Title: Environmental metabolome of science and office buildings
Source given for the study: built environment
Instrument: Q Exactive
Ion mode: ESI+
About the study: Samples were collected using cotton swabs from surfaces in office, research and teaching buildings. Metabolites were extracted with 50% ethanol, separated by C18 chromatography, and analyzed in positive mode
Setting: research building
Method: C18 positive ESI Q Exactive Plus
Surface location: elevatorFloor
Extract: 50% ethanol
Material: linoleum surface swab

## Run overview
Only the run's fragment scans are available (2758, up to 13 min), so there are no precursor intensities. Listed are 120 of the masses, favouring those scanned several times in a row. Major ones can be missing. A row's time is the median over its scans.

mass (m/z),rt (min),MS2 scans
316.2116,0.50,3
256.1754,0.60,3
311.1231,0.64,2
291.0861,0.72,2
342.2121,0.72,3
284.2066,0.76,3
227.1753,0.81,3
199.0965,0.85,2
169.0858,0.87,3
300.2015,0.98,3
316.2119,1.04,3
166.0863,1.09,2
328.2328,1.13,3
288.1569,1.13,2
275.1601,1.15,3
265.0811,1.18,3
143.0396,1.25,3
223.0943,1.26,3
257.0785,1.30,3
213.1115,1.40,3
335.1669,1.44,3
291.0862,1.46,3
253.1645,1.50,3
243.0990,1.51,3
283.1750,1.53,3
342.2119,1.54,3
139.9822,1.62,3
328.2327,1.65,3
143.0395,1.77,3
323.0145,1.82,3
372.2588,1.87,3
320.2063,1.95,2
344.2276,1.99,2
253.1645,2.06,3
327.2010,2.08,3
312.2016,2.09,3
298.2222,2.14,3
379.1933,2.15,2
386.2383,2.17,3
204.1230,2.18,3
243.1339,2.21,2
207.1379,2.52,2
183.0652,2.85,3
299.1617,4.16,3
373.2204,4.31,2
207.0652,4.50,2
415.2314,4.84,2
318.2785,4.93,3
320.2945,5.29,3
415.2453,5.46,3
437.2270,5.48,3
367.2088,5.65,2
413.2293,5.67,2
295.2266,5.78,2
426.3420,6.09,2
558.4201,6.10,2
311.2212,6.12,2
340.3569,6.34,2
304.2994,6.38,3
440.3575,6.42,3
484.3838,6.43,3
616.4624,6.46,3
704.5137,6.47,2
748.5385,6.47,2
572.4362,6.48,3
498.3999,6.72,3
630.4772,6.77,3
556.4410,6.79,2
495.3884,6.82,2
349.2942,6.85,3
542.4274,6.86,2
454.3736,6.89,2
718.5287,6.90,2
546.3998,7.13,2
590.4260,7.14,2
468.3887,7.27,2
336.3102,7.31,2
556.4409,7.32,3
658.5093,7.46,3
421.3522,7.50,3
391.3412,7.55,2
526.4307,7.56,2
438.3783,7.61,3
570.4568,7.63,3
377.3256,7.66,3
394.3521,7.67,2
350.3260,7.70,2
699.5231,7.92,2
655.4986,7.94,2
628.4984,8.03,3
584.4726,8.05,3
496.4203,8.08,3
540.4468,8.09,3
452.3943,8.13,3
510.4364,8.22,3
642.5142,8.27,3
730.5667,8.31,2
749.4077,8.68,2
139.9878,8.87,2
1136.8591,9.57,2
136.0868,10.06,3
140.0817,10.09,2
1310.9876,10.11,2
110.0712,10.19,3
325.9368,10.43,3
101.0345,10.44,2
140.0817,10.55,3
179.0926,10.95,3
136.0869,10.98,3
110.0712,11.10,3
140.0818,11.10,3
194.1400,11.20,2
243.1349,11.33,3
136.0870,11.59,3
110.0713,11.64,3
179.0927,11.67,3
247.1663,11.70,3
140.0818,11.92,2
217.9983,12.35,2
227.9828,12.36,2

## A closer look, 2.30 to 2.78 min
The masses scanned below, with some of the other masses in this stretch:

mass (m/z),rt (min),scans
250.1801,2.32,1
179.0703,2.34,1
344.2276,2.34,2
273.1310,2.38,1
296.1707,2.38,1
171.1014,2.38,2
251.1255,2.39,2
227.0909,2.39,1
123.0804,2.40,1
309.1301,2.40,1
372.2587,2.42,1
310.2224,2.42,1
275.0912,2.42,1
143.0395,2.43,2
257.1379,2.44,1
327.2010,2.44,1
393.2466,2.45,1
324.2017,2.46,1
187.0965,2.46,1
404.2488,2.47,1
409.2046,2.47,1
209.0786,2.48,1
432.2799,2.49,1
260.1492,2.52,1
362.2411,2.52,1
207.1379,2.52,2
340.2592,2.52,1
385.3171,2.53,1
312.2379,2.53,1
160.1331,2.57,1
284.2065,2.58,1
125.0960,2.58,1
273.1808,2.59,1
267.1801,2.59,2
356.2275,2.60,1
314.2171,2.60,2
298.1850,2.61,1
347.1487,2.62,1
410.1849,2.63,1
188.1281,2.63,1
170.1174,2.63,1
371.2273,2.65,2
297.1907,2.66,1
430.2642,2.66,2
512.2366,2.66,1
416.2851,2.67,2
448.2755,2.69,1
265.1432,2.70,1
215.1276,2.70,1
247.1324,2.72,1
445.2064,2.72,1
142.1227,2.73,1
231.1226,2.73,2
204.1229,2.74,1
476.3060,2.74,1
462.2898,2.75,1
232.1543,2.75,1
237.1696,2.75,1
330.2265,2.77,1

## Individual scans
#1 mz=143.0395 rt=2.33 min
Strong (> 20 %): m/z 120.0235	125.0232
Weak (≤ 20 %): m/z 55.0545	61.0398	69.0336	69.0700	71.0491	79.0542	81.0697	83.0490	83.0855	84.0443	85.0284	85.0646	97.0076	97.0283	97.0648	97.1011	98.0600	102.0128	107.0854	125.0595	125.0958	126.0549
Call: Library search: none. No formula scored well. Fragments with one fitting formula: 98.0600 C5H8NO+, 97.0648 C6H9O+, 84.0443 C4H6NO+, 83.0490 C5H7O+, 71.0491 C4H7O+, 69.0336 C4H5O+.

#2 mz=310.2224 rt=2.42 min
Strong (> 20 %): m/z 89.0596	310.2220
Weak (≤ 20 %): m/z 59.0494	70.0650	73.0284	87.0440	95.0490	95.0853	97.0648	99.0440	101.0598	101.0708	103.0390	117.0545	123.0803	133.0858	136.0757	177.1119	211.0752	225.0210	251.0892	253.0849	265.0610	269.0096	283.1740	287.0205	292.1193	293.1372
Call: Ion formula probably C14H32NO6+.
Peak formulas, by exact mass: m/z 59.0494 C3H7O+; m/z 70.0650 C4H8N+; m/z 73.0284 C3H5O2+; m/z 87.0440 C4H7O2+; m/z 89.0596 C4H9O2+; m/z 95.0490 C6H7O+; m/z 95.0853 C7H11+; m/z 97.0648 C6H9O+; m/z 99.0440 C5H7O2+; m/z 101.0598 C5H9O2+; m/z 103.0390 C4H7O3+; m/z 117.0545 C5H9O3+; m/z 123.0803 C8H11O+; m/z 136.0757 C8H10NO+; m/z 177.1119 C8H17O4+; m/z 310.2220 precursor

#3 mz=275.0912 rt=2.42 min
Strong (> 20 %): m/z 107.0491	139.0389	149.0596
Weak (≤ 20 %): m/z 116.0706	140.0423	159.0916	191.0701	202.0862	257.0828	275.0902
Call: C15H14O5, [M+H]+: Afzelechin or an isomer (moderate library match). Oc1ccc(C2Oc3cc(O)cc(O)c3CC2O)cc1.
Peak formulas, by exact mass: m/z 107.0491 C7H7O+; m/z 139.0389 C7H7O3+; m/z 149.0596 C9H9O2+; m/z 191.0701 C11H11O3+ (C4H4O2 lost); m/z 275.0902 precursor

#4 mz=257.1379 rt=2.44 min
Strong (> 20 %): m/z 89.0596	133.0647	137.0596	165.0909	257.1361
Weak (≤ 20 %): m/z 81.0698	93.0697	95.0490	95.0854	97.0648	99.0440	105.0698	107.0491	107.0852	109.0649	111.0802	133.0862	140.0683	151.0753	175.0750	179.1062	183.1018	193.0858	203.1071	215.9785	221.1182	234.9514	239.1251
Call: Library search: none. Candidate ion formulas, none certain: C13H21O5+ 0.90. Top candidate: [M+H]+ of C13H20O5. If C13H21O5+: peaks explained: 203.1071 C13H15O2+, 193.0858 C11H13O3+, 183.1018 C10H15O3+, 179.1062 C11H15O2+, 175.0750 C11H11O2+, 165.0909 C10H13O2+, 151.0753 C9H11O2+, 137.0596 C8H9O2+, 133.0647 C9H9O+, 111.0802 C7H11O+, 109.0649 C7H9O+, 107.0852 C8H11+, 107.0491 C7H7O+, 105.0698 C8H9+, 99.0440 C5H7O2+, 97.0648 C6H9O+, 95.0854 C7H11+, 95.0490 C6H7O+, 93.0697 C7H9+, 89.0596 C4H9O2+, 81.0698 C6H9+. Neutral losses: C6H10O4 to 111.0802, C6H10O5 to 95.0854.

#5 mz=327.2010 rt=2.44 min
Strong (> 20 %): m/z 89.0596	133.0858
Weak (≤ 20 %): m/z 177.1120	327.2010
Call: Composition C14H31O8+; not identified further. Class: Organooxygen compounds.
Peak formulas, by exact mass: m/z 89.0596 C4H9O2+; m/z 177.1120 C8H17O4+; m/z 327.2010 precursor

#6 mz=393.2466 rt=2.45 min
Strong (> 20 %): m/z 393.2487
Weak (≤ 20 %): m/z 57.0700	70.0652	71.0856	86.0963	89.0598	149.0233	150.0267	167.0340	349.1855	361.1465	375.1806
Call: Tentatively N'-[6-[(6-amino-6-oxohexanoyl)amino]hexyl]hexanediamide, NC(=O)CCCCC(=O)NCCCCCCNC(=O)CCCCC(N)=O (C18H34N4O4, [M+Na]+). Another ion of the same compound would help confirm this.
Peak formulas, by exact mass: m/z 57.0700 C4H9+; m/z 70.0652 C4H8N+; m/z 71.0856 C5H11+; m/z 86.0963 C5H12N+; m/z 149.0233 C8H5O3+; m/z 167.0340 C8H7O4+; m/z 349.1855 C15H26N4NaO4+ (C3H8 lost); m/z 393.2487 precursor

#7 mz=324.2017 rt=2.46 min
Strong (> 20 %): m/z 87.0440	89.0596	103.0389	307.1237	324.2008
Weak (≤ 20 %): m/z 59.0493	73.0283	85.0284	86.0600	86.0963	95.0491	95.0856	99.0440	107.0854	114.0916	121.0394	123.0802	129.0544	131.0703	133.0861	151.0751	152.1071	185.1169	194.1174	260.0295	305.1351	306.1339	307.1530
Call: Ion formula probably C14H30NO7+. This spectrum alone may not be enough to confirm it.
Peak formulas, by exact mass: m/z 59.0493 C3H7O+; m/z 73.0283 C3H5O2+; m/z 85.0284 C4H5O2+; m/z 87.0440 C4H7O2+; m/z 89.0596 C4H9O2+; m/z 95.0491 C6H7O+; m/z 95.0856 C7H11+; m/z 99.0440 C5H7O2+; m/z 103.0389 C4H7O3+; m/z 107.0854 C8H11+; m/z 123.0802 C8H11O+; m/z 129.0544 C6H9O3+; m/z 131.0703 C6H11O3+; m/z 151.0751 C9H11O2+; m/z 152.1071 C9H14NO+; m/z 194.1174 C11H16NO2+; m/z 324.2008 precursor

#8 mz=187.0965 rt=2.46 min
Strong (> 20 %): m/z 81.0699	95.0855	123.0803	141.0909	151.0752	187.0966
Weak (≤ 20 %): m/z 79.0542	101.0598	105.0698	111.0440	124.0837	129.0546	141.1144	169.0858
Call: Ion C9H15O4+, likely [M+H]+ of C9H14O4; structure open.
Peak formulas, by exact mass: m/z 79.0542 C6H7+; m/z 81.0699 C6H9+; m/z 95.0855 C7H11+ (C2H4O4 lost); m/z 101.0598 C5H9O2+ (C4H6O2 lost); m/z 105.0698 C8H9+; m/z 111.0440 C6H7O2+ (C3H8O2 lost); m/z 123.0803 C8H11O+ (CH2O2 + H2O lost); m/z 141.0909 C8H13O2+ (CH2O2 lost); m/z 151.0752 C9H11O2+ (2 H2O lost); m/z 169.0858 C9H13O3+ (H2O lost); m/z 187.0966 precursor

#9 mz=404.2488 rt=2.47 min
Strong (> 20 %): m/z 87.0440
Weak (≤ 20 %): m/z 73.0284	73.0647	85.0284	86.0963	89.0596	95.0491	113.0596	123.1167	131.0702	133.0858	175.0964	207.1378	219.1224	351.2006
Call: Ion formula probably C16H38NO10+. Another ion of the same compound would help confirm this.
Peak formulas, by exact mass: m/z 85.0284 C4H5O2+; m/z 87.0440 C4H7O2+; m/z 89.0596 C4H9O2+; m/z 113.0596 C6H9O2+; m/z 123.1167 C9H15+; m/z 131.0702 C6H11O3+; m/z 175.0964 C8H15O4+; m/z 207.1378 C13H19O2+; m/z 351.2006 C16H31O8+ (2 H2O + NH3 lost)

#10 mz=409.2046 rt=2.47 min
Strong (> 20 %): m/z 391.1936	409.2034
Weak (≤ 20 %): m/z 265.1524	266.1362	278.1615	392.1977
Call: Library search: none. No formula scored well. Neutral losses: H2O to 391.1936.

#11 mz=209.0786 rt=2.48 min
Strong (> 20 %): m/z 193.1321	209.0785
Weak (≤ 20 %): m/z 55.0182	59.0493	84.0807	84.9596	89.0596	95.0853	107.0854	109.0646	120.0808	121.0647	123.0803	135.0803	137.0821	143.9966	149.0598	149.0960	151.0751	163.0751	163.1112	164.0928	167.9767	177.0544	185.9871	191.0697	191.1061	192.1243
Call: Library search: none. No formula scored well. Fragments with one fitting formula: 137.0821 C6H9N4+, 123.0803 C8H11O+, 109.0646 C7H9O+, 107.0854 C8H11+, 95.0853 C7H11+, 89.0596 C4H9O2+, 59.0493 C3H7O+, 55.0182 C3H3O+. Often a marker: 89.0596 (polyethylene glycol unit); isomers are possible.

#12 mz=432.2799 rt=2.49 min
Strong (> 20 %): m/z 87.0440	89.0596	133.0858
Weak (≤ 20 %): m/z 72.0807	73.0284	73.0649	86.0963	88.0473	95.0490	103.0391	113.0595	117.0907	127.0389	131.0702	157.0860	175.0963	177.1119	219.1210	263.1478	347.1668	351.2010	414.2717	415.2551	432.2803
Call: Likely Nonaethylene glycol, OCCOCCOCCOCCOCCOCCOCCOCCOCCO (C18H38O10, [M+NH4]+). Class: Organooxygen compounds.
Peak formulas, by exact mass: m/z 73.0284 C3H5O2+; m/z 73.0649 C4H9O+; m/z 87.0440 C4H7O2+; m/z 89.0596 C4H9O2+; m/z 113.0595 C6H9O2+; m/z 127.0389 C6H7O3+; m/z 131.0702 C6H11O3+; m/z 157.0860 C8H13O3+; m/z 175.0963 C8H15O4+; m/z 177.1119 C8H17O4+; m/z 351.2010 C16H31O8+; m/z 415.2551 C18H39O10+ (NH3 lost); m/z 432.2803 precursor
Ranked candidates for C18H38O10 [M+NH4]+: Nonaethylene glycol, OCCOCCOCCOCCOCCOCCOCCOCCOCCO, p=76%; something else, p=24%

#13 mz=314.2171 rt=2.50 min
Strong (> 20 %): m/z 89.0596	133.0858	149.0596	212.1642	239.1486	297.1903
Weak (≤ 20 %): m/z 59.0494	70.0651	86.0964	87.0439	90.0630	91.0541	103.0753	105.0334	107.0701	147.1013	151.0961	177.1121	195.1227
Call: Composition C13H32NO7+; not identified further.
Peak formulas, by exact mass: m/z 59.0494 C3H7O+; m/z 87.0439 C4H7O2+; m/z 89.0596 C4H9O2+; m/z 103.0753 C5H11O2+; m/z 105.0334 C7H5O+; m/z 147.1013 C7H15O3+; m/z 149.0596 C9H9O2+; m/z 151.0961 C6H15O4+; m/z 195.1227 C8H19O5+; m/z 212.1642 C12H22NO2+; m/z 239.1486 C10H23O6+ (C3H9NO lost); m/z 297.1903 C13H29O7+ (NH3 lost)

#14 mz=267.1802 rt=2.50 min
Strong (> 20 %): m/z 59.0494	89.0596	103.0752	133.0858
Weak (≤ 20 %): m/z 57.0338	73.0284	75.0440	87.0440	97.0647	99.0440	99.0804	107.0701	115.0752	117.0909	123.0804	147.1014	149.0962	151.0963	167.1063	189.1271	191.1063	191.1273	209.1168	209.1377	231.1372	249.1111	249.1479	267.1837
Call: Ion C12H27O6+, likely [M+H]+ of C12H26O6; structure open. Class: Organooxygen compounds.
Peak formulas, by exact mass: m/z 57.0338 C3H5O+; m/z 59.0494 C3H7O+; m/z 73.0284 C3H5O2+; m/z 75.0440 C3H7O2+; m/z 87.0440 C4H7O2+; m/z 89.0596 C4H9O2+; m/z 97.0647 C6H9O+; m/z 99.0440 C5H7O2+; m/z 99.0804 C6H11O+; m/z 103.0752 C5H11O2+; m/z 107.0701 C4H11O3+; m/z 115.0752 C6H11O2+; m/z 117.0909 C6H13O2+; m/z 123.0804 C8H11O+; m/z 147.1014 C7H15O3+; m/z 149.0962 C10H13O+; m/z 151.0963 C6H15O4+; m/z 167.1063 C10H15O2+; m/z 191.1273 C9H19O4+ (C3H8O2 lost); m/z 209.1377 C9H21O5+ (C3H6O lost)

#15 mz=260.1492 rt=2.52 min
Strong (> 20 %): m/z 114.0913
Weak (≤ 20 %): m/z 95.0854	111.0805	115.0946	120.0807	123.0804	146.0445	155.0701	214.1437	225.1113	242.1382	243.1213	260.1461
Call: Tentatively 6-(5-carboxypentylamino)-6-oxohexanoic acid, O=C(O)CCCCCNC(=O)CCCCC(=O)O (C12H21NO5, [M+H]+).
Peak formulas, by exact mass: m/z 95.0854 C7H11+; m/z 114.0913 C6H12NO+; m/z 123.0804 C8H11O+; m/z 155.0701 C8H11O3+; m/z 214.1437 C11H20NO3+ (CH2O2 lost); m/z 242.1382 C12H20NO4+ (H2O lost); m/z 260.1461 precursor
Ranked candidates for C12H21NO5 [M+H]+: 6-(5-carboxypentylamino)-6-oxohexanoic acid, O=C(O)CCCCCNC(=O)CCCCC(=O)O, p=59%; 6-(6-aminohexanoyloxy)-6-oxohexanoic acid, NCCCCCC(=O)OC(=O)CCCCC(=O)O, p=4%; something else, p=37%

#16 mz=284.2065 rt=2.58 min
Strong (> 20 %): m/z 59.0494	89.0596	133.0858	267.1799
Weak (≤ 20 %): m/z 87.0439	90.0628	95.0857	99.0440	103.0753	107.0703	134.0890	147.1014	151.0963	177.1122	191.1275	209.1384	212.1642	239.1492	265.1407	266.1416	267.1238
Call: Appears at about the same time as scan 14, and the two masses fit one molecule, C12H26O6, as [M+H]+ there and [M+NH4]+ here. That would make the ion C12H30NO6+.
Peak formulas, by exact mass: m/z 59.0494 C3H7O+; m/z 89.0596 C4H9O2+; m/z 99.0440 C5H7O2+; m/z 103.0753 C5H11O2+; m/z 107.0703 C4H11O3+; m/z 147.1014 C7H15O3+; m/z 151.0963 C6H15O4+; m/z 191.1275 C9H19O4+; m/z 209.1384 C9H21O5+ (C3H9NO lost); m/z 212.1642 C12H22NO2+; m/z 239.1492 C10H23O6+ (C2H7N lost); m/z 267.1799 C12H27O6+ (NH3 lost)
Ranked candidates for C12H26O6 [M+NH4]+: CC(CO)OCC(C)OCCOCCOCCO (in silico), p=5%; CC(O)COC(C)COCCOCCOCCO (in silico), p=5%; COCCOCCOCCOCCOC(C)CO, p=3%; something else, p=87%

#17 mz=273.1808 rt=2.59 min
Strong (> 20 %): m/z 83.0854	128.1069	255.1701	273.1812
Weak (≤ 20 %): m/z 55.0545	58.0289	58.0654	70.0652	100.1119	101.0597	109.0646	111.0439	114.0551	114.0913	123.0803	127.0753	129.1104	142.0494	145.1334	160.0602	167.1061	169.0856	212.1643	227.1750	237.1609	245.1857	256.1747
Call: Ion C13H25N2O4+, likely [M+H]+ of C13H24N2O4; structure open.
Peak formulas, by exact mass: m/z 55.0545 C4H7+; m/z 83.0854 C6H11+; m/z 100.1119 C6H14N+; m/z 101.0597 C5H9O2+; m/z 111.0439 C6H7O2+; m/z 114.0913 C6H12NO+; m/z 127.0753 C7H11O2+; m/z 128.1069 C7H14NO+; m/z 145.1334 C7H17N2O+; m/z 160.0602 C6H10NO4+; m/z 169.0856 C9H13O3+; m/z 212.1643 C12H22NO2+ (CH3NO2 lost); m/z 227.1750 C12H23N2O2+ (CH2O2 lost); m/z 245.1857 C12H25N2O3+ (CO lost); m/z 255.1701 C13H23N2O3+ (H2O lost); m/z 273.1812 precursor

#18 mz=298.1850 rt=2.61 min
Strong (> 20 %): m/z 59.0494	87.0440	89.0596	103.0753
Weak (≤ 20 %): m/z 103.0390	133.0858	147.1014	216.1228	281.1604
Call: Ion C12H28NO7+, likely [M+NH4]+ of C12H24O7; structure open.
Peak formulas, by exact mass: m/z 59.0494 C3H7O+; m/z 87.0440 C4H7O2+; m/z 89.0596 C4H9O2+; m/z 103.0753 C5H11O2+; m/z 147.1014 C7H15O3+; m/z 216.1228 C10H18NO4+; m/z 281.1604 C12H25O7+ (NH3 lost)
Ranked candidates for C12H24O7 [M+NH4]+: COCCOCCOCCOCCOCC(=O)OC, p=12%; COCCOCCOCCOCC(=O)OCCOC (in silico), p=9%; something else, p=79%

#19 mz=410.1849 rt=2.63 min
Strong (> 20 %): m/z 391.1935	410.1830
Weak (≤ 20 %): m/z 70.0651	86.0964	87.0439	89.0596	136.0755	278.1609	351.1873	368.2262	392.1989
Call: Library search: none. No formula scored well. Fragments with one fitting formula: 89.0596 C4H9O2+, 87.0439 C4H7O2+.

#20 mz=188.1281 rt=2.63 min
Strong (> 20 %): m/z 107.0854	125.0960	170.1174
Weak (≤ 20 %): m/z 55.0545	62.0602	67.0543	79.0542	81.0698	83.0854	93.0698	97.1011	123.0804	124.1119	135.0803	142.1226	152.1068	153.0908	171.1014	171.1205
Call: Tentatively 9-amino-9-oxononanoic acid, NC(=O)CCCCCCCC(=O)O (C9H17NO3, [M+H]+). Class: Fatty Acyls.
Peak formulas, by exact mass: m/z 79.0542 C6H7+; m/z 83.0854 C6H11+; m/z 97.1011 C7H13+ (C2H5NO3 lost); m/z 107.0854 C8H11+; m/z 123.0804 C8H11O+; m/z 124.1119 C8H14N+ (CH2O2 + H2O lost); m/z 125.0960 C8H13O+ (CH5NO2 lost); m/z 135.0803 C9H11O+ (2 H2O + NH3 lost); m/z 142.1226 C8H16NO+ (CH2O2 lost); m/z 152.1068 C9H14NO+ (2 H2O lost); m/z 153.0908 C9H13O2+ (H2O + NH3 lost); m/z 170.1174 C9H16NO2+ (H2O lost)
Ranked candidates for C9H17NO3 [M+H]+: 9-amino-9-oxononanoic acid, NC(=O)CCCCCCCC(=O)O, p=52%; 8-amino-7-oxononanoic acid, CC(N)C(=O)CCCCCC(=O)O, p=7%; 8-amino-2-methyl-8-oxooctanoic acid, CC(CCCCCC(N)=O)C(=O)O, p=5%; something else, p=36%

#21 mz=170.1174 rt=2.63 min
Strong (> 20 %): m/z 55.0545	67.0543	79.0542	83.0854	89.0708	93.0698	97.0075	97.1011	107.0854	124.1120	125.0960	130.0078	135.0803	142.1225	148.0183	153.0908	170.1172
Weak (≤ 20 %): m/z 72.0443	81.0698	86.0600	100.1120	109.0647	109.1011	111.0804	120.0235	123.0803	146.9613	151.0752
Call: Elutes with scan 20, and the two masses fit one molecule, C9H17NO3, as [M+H]+ there and [M+H-H2O]+ here. That would make the ion C9H16NO2+.
Peak formulas, by exact mass: m/z 55.0545 C4H7+; m/z 67.0543 C5H7+; m/z 72.0443 C3H6NO+ (C6H10O lost); m/z 79.0542 C6H7+ (C3H9NO2 lost); m/z 81.0698 C6H9+ (C3H7NO2 lost); m/z 83.0854 C6H11+ (C3H5NO2 lost); m/z 86.0600 C4H8NO+ (C5H8O lost); m/z 93.0698 C7H9+ (C2H7NO2 lost); m/z 97.1011 C7H13+ (C2H3NO2 lost); m/z 100.1120 C6H14N+ (C3H2O2 lost); m/z 107.0854 C8H11+ (CH5NO2 lost); m/z 109.0647 C7H9O+ (C2H7NO lost); m/z 109.1011 C8H13+ (CH3NO2 lost); m/z 111.0804 C7H11O+ (C2H5NO lost); m/z 123.0803 C8H11O+ (CH5NO lost); m/z 124.1120 C8H14N+ (CH2O2 lost); m/z 125.0960 C8H13O+ (CH3NO lost); m/z 135.0803 C9H11O+ (H2O + NH3 lost); m/z 142.1225 C8H16NO+ (CO lost); m/z 153.0908 C9H13O2+ (NH3 lost); m/z 170.1172 precursor

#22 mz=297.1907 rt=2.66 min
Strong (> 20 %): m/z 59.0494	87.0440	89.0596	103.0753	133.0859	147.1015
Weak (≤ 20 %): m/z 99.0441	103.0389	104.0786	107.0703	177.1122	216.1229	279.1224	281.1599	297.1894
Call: Tentatively hexaethylene glycol monomethyl ether, COCCOCCOCCOCCOCCOCCO (C13H28O7, [M+H]+). Class: Organooxygen compounds.
Peak formulas, by exact mass: m/z 59.0494 C3H7O+; m/z 87.0440 C4H7O2+; m/z 89.0596 C4H9O2+; m/z 103.0389 C4H7O3+; m/z 103.0753 C5H11O2+; m/z 147.1015 C7H15O3+; m/z 177.1122 C8H17O4+; m/z 297.1894 precursor
Ranked candidates for C13H28O7 [M+H]+: hexaethylene glycol monomethyl ether, COCCOCCOCCOCCOCCOCCO, p=70%; something else, p=30%

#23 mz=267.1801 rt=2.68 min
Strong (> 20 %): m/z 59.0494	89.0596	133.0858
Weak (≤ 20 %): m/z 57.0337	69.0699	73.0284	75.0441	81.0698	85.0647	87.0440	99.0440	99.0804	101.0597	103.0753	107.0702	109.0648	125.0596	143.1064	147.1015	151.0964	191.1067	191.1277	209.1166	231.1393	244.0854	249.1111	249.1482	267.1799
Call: Ion C12H27O6+, likely [M+H]+ of C12H26O6; structure open. Class: Organooxygen compounds.
Peak formulas, by exact mass: m/z 57.0337 C3H5O+; m/z 59.0494 C3H7O+; m/z 69.0699 C5H9+; m/z 73.0284 C3H5O2+; m/z 75.0441 C3H7O2+; m/z 81.0698 C6H9+; m/z 85.0647 C5H9O+; m/z 87.0440 C4H7O2+; m/z 89.0596 C4H9O2+; m/z 99.0440 C5H7O2+; m/z 99.0804 C6H11O+; m/z 101.0597 C5H9O2+; m/z 103.0753 C5H11O2+; m/z 107.0702 C4H11O3+; m/z 109.0648 C7H9O+; m/z 125.0596 C7H9O2+; m/z 143.1064 C8H15O2+; m/z 147.1015 C7H15O3+; m/z 151.0964 C6H15O4+; m/z 191.1277 C9H19O4+ (C3H8O2 lost); m/z 267.1799 precursor

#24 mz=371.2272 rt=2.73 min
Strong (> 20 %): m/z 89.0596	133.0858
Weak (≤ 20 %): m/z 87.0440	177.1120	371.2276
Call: C16H34O9, seen as [M+H]+; assigned to Octaethylene glycol, OCCOCCOCCOCCOCCOCCOCCOCCO.
Peak formulas, by exact mass: m/z 87.0440 C4H7O2+; m/z 89.0596 C4H9O2+; m/z 177.1120 C8H17O4+; m/z 371.2276 precursor
Ranked candidates for C16H34O9 [M+H]+: Octaethylene glycol, OCCOCCOCCOCCOCCOCCOCCOCCO, p=92%; something else, p=8%

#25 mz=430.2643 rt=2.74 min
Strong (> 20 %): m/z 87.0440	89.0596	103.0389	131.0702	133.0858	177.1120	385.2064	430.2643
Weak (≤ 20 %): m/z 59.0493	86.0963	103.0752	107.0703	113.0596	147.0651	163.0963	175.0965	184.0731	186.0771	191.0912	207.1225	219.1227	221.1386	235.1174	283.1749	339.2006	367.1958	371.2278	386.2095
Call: Ion C18H40NO10+, likely [M+NH4]+ of C18H36O10; structure open.
Peak formulas, by exact mass: m/z 59.0493 C3H7O+; m/z 87.0440 C4H7O2+; m/z 89.0596 C4H9O2+; m/z 103.0389 C4H7O3+; m/z 103.0752 C5H11O2+; m/z 113.0596 C6H9O2+; m/z 131.0702 C6H11O3+; m/z 147.0651 C6H11O4+; m/z 163.0963 C7H15O4+; m/z 175.0965 C8H15O4+; m/z 177.1120 C8H17O4+; m/z 191.0912 C8H15O5+; m/z 207.1225 C9H19O5+; m/z 219.1227 C10H19O5+; m/z 221.1386 C10H21O5+; m/z 235.1174 C10H19O6+; m/z 339.2006 C15H31O8+ (C3H9NO2 lost); m/z 367.1958 C16H31O9+; m/z 371.2278 C16H35O9+ (C2H5NO lost); m/z 385.2064 C16H33O10+ (C2H7N lost); m/z 430.2643 precursor
Ranked candidates for C18H36O10 [M+NH4]+: CCOC(=O)COCCOCCOCCOCCOCCOCCOCCO, p=35%; COC(=O)CCOCCOCCOCCOCCOCCOCCOCCO, p=13%; something else, p=52%

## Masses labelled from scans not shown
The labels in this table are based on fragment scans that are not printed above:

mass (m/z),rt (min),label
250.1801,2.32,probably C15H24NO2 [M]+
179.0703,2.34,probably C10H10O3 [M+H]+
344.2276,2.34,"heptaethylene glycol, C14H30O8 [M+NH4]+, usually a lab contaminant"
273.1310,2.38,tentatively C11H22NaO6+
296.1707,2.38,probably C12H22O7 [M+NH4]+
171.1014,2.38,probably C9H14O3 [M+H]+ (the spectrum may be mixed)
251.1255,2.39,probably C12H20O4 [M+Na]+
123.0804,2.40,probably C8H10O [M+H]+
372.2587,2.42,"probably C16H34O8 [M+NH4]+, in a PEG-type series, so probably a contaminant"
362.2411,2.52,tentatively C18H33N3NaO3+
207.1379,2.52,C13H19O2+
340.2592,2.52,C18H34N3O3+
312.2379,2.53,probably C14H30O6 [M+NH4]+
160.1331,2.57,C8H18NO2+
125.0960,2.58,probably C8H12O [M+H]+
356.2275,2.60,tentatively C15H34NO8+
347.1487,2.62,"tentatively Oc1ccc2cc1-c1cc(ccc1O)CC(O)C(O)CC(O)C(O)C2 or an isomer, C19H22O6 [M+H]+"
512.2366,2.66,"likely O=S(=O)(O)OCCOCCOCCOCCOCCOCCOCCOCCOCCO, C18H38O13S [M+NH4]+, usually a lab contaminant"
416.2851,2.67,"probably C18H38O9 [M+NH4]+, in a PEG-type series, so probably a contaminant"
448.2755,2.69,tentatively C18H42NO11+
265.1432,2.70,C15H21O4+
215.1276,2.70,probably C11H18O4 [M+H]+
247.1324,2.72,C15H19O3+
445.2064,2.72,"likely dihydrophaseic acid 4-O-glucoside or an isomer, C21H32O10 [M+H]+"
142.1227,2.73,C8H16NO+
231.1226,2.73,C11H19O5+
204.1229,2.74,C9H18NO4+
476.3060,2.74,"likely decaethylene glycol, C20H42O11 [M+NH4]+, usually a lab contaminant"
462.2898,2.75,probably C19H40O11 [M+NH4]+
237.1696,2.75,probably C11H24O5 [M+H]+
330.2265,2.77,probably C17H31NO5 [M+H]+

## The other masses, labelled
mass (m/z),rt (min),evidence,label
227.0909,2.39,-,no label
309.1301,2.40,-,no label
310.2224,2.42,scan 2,tentatively C14H32NO6+
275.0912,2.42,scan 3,"tentatively Afzelechin or an isomer, C15H14O5 [M+H]+"
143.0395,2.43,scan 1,no label
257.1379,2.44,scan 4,no label
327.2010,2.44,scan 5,"C14H31O8+, in a PEG-type series, so probably a contaminant"
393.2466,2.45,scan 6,"tentatively N'-[6-[(6-amino-6-oxohexanoyl)amino]hexyl]hexanediamide, C18H34N4O4 [M+Na]+, usually a lab contaminant"
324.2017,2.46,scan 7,tentatively C14H30NO7+
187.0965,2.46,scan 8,probably C9H14O4 [M+H]+
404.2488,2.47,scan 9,tentatively C16H38NO10+
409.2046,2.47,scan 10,no label
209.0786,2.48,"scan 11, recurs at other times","no label (perhaps background, or a peak's tail)"
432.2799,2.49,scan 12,"likely Nonaethylene glycol, C18H38O10 [M+NH4]+, usually a lab contaminant"
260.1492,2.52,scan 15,"tentatively 6-(5-carboxypentylamino)-6-oxohexanoic acid, C12H21NO5 [M+H]+, usually a lab contaminant"
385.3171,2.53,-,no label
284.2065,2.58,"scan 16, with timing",probably [M+NH4]+ of the molecule that gives 267.1801 (C12H26O6)
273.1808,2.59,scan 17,probably C13H24N2O4 [M+H]+
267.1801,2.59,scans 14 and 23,probably C12H26O6 [M+H]+
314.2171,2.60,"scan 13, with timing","probably [M+NH4]+ of the molecule that gives 297.1907 (tentatively hexaethylene glycol monomethyl ether), usually a lab contaminant"
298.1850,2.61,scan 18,probably C12H24O7 [M+NH4]+
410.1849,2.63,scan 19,no label
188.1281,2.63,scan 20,"tentatively 9-amino-9-oxononanoic acid, C9H17NO3 [M+H]+"
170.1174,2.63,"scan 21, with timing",probably [M+H-H2O]+ of the molecule that gives 188.1281 (tentatively 9-amino-9-oxononanoic acid)
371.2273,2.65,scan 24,"Octaethylene glycol, C16H34O9 [M+H]+, usually a lab contaminant"
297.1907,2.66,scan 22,"tentatively hexaethylene glycol monomethyl ether, C13H28O7 [M+H]+, usually a lab contaminant"
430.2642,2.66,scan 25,"probably C18H36O10 [M+NH4]+, in a PEG-type series, so probably a contaminant"
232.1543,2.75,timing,probably [M+NH4]+ of the molecule that gives 215.1276 (C11H18O4)

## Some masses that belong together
- At 2.59 min, 2 masses probably come from one molecule, C12H26O6: 267.1801 [M+H]+ and 284.2065 [M+NH4]+.
- At 2.63 min, 2 masses probably come from one molecule, tentatively 9-amino-9-oxononanoic acid (C9H17NO3): 188.1281 [M+H]+ and 170.1174 [M+H-H2O]+.
- At 2.66 min, 2 masses probably come from one molecule, tentatively hexaethylene glycol monomethyl ether (C13H28O7), usually a lab contaminant: 297.1907 [M+H]+ and 314.2171 [M+NH4]+.
- At 2.70 min, 2 masses probably come from one molecule, C11H18O4: 215.1276 [M+H]+ and 232.1543 [M+NH4]+.